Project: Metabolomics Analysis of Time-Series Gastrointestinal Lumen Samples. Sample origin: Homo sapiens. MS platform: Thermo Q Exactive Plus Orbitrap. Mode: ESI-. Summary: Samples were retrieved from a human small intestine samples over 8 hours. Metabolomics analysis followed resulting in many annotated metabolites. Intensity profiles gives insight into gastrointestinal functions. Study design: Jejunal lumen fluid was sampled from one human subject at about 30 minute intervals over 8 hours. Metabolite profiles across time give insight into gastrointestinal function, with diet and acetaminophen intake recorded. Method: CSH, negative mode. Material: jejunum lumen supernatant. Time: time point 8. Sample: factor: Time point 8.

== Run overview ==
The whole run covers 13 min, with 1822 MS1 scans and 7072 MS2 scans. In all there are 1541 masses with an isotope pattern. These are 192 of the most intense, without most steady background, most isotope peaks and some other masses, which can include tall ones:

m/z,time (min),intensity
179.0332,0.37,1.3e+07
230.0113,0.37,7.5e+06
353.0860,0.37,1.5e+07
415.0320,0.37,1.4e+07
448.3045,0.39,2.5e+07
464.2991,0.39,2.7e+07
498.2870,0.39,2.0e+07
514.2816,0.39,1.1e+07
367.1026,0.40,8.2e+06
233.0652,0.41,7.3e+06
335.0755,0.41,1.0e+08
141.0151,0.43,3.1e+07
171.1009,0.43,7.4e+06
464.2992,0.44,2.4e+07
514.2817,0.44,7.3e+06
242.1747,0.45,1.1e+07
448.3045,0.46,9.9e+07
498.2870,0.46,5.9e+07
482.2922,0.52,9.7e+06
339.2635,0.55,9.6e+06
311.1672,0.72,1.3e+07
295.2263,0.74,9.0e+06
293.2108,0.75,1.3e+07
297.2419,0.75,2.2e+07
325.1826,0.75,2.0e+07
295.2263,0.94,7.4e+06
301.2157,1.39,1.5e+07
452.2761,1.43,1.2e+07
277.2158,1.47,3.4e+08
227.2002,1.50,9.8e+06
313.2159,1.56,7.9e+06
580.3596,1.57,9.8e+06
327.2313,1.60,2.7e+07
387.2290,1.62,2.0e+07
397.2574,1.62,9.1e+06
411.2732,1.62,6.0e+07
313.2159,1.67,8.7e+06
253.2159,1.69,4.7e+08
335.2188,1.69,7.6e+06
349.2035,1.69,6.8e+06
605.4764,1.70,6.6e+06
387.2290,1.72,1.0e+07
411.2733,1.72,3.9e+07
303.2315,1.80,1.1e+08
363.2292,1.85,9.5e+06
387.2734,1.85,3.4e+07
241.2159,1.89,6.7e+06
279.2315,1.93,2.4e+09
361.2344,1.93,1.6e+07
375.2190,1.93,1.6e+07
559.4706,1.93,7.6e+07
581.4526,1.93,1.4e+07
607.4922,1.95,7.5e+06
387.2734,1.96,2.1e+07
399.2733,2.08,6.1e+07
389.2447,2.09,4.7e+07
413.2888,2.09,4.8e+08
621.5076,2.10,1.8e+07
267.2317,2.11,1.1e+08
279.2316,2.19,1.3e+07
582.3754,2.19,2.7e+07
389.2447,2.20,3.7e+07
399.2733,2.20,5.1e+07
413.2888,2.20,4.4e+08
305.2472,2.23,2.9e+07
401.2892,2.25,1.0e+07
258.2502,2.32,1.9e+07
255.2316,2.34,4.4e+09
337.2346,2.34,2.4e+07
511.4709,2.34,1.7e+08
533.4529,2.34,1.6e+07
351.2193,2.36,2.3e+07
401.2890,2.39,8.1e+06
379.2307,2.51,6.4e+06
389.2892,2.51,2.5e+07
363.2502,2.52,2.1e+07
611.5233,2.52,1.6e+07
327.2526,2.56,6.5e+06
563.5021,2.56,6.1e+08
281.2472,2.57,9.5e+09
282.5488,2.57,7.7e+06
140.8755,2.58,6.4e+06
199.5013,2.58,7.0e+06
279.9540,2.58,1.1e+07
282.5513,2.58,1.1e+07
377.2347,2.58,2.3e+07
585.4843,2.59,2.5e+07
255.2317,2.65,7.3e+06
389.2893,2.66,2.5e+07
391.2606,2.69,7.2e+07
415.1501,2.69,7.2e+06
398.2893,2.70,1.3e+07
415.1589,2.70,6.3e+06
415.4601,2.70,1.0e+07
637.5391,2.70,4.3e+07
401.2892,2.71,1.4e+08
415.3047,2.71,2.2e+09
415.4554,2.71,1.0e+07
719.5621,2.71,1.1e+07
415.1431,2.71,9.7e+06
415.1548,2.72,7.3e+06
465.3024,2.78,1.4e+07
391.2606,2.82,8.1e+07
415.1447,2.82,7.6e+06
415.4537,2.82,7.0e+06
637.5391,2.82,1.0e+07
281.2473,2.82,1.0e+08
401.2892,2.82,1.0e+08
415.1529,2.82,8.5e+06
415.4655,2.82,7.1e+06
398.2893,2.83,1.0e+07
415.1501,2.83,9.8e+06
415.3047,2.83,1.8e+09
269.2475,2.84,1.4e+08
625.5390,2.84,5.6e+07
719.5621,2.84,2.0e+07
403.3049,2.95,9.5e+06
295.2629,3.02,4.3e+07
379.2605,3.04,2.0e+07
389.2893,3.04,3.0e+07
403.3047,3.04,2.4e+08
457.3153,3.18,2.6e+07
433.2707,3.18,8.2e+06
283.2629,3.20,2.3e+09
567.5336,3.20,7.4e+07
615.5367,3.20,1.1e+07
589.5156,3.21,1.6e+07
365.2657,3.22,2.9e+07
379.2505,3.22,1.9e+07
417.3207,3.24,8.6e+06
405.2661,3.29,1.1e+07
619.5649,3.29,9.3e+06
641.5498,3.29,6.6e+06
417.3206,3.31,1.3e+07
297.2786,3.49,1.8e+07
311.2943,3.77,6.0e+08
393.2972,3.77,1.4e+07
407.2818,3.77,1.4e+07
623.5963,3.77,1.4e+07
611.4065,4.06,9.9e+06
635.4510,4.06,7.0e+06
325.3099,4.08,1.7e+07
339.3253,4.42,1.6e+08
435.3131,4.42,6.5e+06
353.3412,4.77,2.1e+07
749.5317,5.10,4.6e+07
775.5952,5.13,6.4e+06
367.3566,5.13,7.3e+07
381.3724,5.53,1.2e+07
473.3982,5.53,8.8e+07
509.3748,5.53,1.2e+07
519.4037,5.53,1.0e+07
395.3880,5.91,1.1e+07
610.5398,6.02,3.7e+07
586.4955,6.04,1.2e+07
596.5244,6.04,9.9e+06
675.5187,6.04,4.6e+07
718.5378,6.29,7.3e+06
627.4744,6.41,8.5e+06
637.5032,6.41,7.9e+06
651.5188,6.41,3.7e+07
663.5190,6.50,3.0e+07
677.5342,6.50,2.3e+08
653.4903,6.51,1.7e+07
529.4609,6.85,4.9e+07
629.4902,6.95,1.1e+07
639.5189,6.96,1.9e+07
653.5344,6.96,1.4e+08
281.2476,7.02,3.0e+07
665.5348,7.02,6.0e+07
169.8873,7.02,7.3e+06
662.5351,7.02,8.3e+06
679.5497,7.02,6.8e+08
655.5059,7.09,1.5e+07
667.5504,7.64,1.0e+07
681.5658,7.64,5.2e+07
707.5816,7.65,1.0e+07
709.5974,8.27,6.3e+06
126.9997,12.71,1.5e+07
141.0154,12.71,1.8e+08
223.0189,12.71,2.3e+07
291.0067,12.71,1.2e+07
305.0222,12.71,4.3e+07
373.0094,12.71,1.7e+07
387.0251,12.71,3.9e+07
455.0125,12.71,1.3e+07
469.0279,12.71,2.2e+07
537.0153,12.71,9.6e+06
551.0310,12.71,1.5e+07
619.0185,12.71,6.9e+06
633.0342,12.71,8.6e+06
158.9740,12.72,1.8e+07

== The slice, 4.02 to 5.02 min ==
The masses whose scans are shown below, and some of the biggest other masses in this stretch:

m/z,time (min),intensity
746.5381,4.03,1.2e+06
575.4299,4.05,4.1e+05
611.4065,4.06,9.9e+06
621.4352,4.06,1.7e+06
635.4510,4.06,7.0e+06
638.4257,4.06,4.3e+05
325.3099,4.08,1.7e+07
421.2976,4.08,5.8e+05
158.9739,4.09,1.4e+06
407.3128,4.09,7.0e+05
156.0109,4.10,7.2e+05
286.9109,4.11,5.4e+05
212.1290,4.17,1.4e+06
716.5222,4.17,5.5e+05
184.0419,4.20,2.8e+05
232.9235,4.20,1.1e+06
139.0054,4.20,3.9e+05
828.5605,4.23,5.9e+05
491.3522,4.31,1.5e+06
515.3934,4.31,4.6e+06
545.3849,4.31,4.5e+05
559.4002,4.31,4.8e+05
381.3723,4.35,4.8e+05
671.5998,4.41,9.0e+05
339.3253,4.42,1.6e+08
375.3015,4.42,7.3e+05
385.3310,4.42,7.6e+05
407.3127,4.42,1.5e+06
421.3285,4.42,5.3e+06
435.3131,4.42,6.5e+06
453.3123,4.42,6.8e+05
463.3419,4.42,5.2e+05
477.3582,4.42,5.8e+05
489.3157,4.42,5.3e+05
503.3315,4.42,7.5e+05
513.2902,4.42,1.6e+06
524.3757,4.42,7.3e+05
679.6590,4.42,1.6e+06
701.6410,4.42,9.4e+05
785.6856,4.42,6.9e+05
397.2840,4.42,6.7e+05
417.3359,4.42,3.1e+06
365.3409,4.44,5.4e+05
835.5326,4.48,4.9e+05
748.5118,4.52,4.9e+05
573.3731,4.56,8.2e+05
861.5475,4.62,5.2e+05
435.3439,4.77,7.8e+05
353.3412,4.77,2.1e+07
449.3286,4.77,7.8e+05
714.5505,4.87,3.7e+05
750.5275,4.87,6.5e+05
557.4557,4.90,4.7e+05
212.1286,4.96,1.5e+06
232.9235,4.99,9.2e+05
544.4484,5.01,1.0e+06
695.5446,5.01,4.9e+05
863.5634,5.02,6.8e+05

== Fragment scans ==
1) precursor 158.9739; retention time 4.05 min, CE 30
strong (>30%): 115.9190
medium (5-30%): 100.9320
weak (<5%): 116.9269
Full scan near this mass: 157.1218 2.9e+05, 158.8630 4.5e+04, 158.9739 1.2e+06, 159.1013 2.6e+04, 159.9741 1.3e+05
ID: Reads as inorganic or metal-containing ion. Confidence 0.80.

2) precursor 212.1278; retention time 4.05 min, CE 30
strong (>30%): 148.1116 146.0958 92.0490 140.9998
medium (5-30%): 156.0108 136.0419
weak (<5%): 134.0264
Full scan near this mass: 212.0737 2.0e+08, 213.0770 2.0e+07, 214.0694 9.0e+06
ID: Mass differences fit CH2O2 + H2O to 148.1116. Tentative formulas, best first: C11H18NO3-, score 0.76. Top candidate: [M-H]- of C11H19NO3. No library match. The spectrum may be mixed.

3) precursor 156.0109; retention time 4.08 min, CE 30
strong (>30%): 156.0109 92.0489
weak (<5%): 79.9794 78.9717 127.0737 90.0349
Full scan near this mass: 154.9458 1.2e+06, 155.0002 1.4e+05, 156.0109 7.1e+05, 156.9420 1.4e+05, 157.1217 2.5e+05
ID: Tentative formulas, best first: C6H6NO2S-, score 0.66. Top candidate: [M-H]- of C6H7NO2S. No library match.

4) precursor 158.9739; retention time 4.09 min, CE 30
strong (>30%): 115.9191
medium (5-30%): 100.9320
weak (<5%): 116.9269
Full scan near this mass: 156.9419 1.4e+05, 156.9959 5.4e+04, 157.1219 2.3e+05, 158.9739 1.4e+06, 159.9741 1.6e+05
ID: Reads as inorganic or metal-containing ion. Confidence 0.80.

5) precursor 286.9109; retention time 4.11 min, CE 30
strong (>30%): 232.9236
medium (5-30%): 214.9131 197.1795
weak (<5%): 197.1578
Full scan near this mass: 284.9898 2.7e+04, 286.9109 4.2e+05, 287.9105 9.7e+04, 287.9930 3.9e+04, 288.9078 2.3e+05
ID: Reads as metal adduct ion. Confidence 0.62.

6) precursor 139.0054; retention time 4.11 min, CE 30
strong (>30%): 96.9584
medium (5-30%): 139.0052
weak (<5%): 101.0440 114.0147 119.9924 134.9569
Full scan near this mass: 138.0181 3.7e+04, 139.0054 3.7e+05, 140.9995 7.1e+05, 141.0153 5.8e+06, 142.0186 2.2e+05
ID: Reads as inorganic or metal-containing ion. Confidence 0.65.

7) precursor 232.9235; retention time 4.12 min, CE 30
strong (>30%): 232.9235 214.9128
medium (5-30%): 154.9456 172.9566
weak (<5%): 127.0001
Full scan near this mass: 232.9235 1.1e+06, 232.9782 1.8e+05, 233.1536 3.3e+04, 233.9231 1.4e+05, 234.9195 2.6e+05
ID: Reads as inorganic or metal-containing ion. Confidence 0.80.

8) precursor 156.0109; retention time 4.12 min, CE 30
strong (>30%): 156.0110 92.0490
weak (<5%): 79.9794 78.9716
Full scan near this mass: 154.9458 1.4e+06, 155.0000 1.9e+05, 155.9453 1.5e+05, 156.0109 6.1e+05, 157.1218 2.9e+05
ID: Tentative formulas, best first: C6H6NO2S-, score 0.62. Top candidate: [M-H]- of C6H7NO2S. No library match.

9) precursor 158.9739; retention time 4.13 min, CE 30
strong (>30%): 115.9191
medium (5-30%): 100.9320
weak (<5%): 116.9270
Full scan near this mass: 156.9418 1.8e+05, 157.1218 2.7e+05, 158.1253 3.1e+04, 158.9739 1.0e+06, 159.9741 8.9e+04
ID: Reads as inorganic or metal-containing ion. Confidence 0.80.

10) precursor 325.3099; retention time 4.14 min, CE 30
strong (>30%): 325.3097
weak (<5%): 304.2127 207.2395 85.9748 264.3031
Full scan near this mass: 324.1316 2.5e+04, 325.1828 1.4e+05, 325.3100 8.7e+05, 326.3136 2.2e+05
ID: Ion formula probably C21H41O2-.

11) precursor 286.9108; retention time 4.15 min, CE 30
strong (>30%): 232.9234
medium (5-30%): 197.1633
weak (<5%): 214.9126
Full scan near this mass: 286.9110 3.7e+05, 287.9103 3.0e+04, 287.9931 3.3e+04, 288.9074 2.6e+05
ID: Reads as inorganic or metal-containing ion. Confidence 0.65.

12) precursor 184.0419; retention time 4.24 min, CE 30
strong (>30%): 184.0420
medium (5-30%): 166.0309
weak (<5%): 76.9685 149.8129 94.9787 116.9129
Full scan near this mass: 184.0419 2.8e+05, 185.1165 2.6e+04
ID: Mass differences fit H2O to 166.0309. Tentative formulas, best first: C8H10NO2S-, score 0.10. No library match.

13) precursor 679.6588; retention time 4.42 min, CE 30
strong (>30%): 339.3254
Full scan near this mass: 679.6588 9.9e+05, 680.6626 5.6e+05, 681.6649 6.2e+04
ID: The ion is C44H87O4-. Confidence 0.97.

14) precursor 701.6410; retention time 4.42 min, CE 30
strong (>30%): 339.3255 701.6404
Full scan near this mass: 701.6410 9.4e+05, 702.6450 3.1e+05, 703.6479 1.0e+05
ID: Ion formula probably C44H86NaO4-.

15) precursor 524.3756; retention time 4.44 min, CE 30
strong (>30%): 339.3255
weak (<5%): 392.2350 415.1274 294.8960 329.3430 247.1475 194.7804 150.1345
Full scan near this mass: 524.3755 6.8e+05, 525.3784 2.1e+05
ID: Tentative formulas, best first: C30H54NO4S-, score 0.16; C33H50NO4-, score 0.11. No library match.

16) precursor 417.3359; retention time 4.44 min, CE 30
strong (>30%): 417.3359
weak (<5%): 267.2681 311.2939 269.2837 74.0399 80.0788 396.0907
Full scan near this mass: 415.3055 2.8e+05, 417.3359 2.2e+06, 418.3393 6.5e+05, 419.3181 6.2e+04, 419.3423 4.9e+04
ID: Ion C27H45O3-, likely [M-H]- of C27H46O3; structure open. Confidence 0.98.
Possible structures for C27H46O3 [M-H]- (probability): octadecyl 3-(4-hydroxyphenyl)propanoate, CCCCCCCCCCCCCCCCCCOC(=O)CCc1ccc(O)cc1: 0.48; something else: 0.52

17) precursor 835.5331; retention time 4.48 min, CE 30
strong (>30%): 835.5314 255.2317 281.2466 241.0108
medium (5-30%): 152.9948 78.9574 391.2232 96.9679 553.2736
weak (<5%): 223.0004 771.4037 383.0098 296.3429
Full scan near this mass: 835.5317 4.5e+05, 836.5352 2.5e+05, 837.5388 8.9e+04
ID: PI 16:0_18:1, C43H81O13P, [M-H]-; phosphatidylinositol by its class-specific fragments.

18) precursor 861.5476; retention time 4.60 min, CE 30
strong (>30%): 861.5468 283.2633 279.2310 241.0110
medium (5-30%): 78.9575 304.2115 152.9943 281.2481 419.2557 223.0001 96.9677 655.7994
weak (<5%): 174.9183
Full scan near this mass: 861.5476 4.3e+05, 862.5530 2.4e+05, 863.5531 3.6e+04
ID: Level 3: PI 18:0_18:2 | C45H83O13P | [M-H]-. Double-bond positions are not determined.

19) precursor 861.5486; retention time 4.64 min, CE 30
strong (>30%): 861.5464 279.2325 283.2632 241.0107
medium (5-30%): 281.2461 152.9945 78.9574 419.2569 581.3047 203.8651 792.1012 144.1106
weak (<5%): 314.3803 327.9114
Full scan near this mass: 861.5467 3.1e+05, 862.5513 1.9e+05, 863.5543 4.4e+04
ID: Fragments are those of a phosphatidylinositol. Mass fits PI 18:0_18:2, C45H83O13P, as [M-H]-.

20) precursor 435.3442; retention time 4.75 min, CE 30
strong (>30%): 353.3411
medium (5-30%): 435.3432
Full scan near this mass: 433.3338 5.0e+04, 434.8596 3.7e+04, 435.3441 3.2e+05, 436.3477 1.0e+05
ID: Tentative formulas, best first: C27H47O4-, score 0.23. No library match.

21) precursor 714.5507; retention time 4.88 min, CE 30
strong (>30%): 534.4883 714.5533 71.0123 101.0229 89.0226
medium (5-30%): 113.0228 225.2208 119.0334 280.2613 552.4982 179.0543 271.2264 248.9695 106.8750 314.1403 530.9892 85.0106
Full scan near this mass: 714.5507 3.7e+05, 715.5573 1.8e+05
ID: Ion C40H76NO9-, likely [M-H]- of C40H77NO9; structure open. Confidence 0.97.

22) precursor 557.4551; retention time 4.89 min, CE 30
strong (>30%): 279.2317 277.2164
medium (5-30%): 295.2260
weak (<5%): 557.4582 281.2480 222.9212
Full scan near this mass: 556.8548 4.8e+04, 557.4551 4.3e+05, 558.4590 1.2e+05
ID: The ion is C36H61O4-. Confidence 1.00. Class: Fatty Acyls.

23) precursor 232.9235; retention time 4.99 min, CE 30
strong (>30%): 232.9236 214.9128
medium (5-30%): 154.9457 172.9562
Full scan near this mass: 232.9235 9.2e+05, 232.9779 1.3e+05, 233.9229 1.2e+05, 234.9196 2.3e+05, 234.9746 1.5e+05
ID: Reads as inorganic or metal-containing ion. Confidence 0.80.

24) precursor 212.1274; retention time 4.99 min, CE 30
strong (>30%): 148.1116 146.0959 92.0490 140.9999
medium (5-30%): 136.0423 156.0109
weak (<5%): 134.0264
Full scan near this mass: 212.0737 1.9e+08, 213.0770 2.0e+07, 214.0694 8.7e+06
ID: Mass differences fit CH2O2 + H2O to 148.1116. Tentative formulas, best first: C11H18NO3-, score 0.56. Top candidate: [M-H]- of C11H19NO3. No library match. The spectrum may be mixed.

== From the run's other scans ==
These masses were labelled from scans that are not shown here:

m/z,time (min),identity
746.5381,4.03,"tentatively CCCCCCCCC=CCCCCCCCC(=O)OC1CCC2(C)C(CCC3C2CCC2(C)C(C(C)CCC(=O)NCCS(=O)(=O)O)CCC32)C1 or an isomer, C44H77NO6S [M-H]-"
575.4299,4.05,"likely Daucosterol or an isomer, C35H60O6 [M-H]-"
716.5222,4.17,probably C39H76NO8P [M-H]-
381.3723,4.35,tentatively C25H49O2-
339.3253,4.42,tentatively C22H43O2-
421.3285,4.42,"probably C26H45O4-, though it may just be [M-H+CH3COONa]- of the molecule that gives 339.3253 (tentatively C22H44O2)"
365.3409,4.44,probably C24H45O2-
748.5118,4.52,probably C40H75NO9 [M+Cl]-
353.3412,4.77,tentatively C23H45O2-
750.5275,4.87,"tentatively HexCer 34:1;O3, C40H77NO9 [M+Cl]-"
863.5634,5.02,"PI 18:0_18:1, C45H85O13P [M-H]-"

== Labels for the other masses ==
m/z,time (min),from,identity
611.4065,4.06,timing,probably [M+Cl]- of the molecule that gives 575.4299 (likely Daucosterol or an isomer)
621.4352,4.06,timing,probably [M+HCOO]- of the molecule that gives 575.4299 (likely Daucosterol or an isomer)
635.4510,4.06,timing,probably [M+CH3COO]- of the molecule that gives 575.4299 (likely Daucosterol or an isomer)
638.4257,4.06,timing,probably [M+NO3]- of the molecule that gives 575.4299 (likely Daucosterol or an isomer)
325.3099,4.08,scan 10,tentatively C21H41O2-
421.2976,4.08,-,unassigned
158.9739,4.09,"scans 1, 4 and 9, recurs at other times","probably an inorganic or metal-containing ion (perhaps background, or a peak's tail)"
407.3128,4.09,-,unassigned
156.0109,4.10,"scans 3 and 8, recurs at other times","unassigned (perhaps background, or a peak's tail)"
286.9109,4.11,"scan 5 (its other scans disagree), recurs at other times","probably a metal adduct ion (perhaps background, or a peak's tail)"
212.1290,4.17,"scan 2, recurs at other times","unassigned (perhaps background, or a peak's tail)"
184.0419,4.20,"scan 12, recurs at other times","unassigned (perhaps background, or a peak's tail)"
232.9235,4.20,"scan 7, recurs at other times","probably an inorganic or metal-containing ion (perhaps background, or a peak's tail)"
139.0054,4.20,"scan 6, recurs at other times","probably an inorganic or metal-containing ion (perhaps background, or a peak's tail)"
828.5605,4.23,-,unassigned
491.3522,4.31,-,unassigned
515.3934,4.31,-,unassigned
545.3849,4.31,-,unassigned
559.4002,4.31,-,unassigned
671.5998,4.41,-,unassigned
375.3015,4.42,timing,probably [M+Cl]- of the molecule that gives 339.3253 (tentatively C22H44O2)
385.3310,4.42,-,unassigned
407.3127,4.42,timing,probably [M-H+HCOONa]- of the molecule that gives 339.3253 (tentatively C22H44O2)
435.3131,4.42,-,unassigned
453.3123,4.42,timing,probably [M+Cl]- of the molecule that gives 417.3359 (C27H46O3)
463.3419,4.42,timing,probably [M+HCOO]- of the molecule that gives 417.3359 (C27H46O3)
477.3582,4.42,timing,probably [M+CH3COO]- of the molecule that gives 417.3359 (C27H46O3)
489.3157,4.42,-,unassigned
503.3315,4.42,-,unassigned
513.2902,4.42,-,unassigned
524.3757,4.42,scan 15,unassigned
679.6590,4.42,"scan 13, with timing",probably [2M-H]- of the molecule that gives 339.3253 (tentatively C22H44O2)
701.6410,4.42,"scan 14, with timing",probably [2M+Na-2H]- of the molecule that gives 339.3253 (tentatively C22H44O2)
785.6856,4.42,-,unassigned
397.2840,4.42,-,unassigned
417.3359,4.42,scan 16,probably C27H46O3 [M-H]-
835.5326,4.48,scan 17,"PI 16:0_18:1, C43H81O13P [M-H]-"
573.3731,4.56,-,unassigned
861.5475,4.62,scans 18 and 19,"PI 18:0_18:2, C45H83O13P [M-H]-"
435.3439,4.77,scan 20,unassigned
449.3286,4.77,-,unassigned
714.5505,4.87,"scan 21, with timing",probably [M-H]- of the molecule that gives 750.5275 (tentatively HexCer 34:1;O3)
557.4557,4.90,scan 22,C36H61O4-
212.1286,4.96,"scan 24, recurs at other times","unassigned (perhaps background, or a peak's tail)"
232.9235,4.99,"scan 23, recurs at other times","probably an inorganic or metal-containing ion (perhaps background, or a peak's tail)"
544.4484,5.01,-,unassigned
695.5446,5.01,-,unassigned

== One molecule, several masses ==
- At 4.05 min, 5 masses probably come from one molecule, likely Daucosterol or an isomer (C35H60O6): 575.4299 [M-H]-, 621.4352 [M+HCOO]-, 635.4510 [M+CH3COO]-, 611.4065 [M+Cl]- and 638.4257 [M+NO3]-.
- At 4.42 min, 5 masses probably come from one molecule, C22H44O2: 339.3253 [M-H]-, 375.3015 [M+Cl]-, 407.3127 [M-H+HCOONa]-, 679.6590 [2M-H]- and 701.6410 [2M+Na-2H]-.
- At 4.42 min, 4 masses probably come from one molecule, C27H46O3: 417.3359 [M-H]-, 463.3419 [M+HCOO]-, 477.3582 [M+CH3COO]- and 453.3123 [M+Cl]-.
- At 4.87 min, 2 masses probably come from one molecule, tentatively HexCer 34:1;O3 (C40H77NO9): 750.5275 [M+Cl]- and 714.5505 [M-H]-.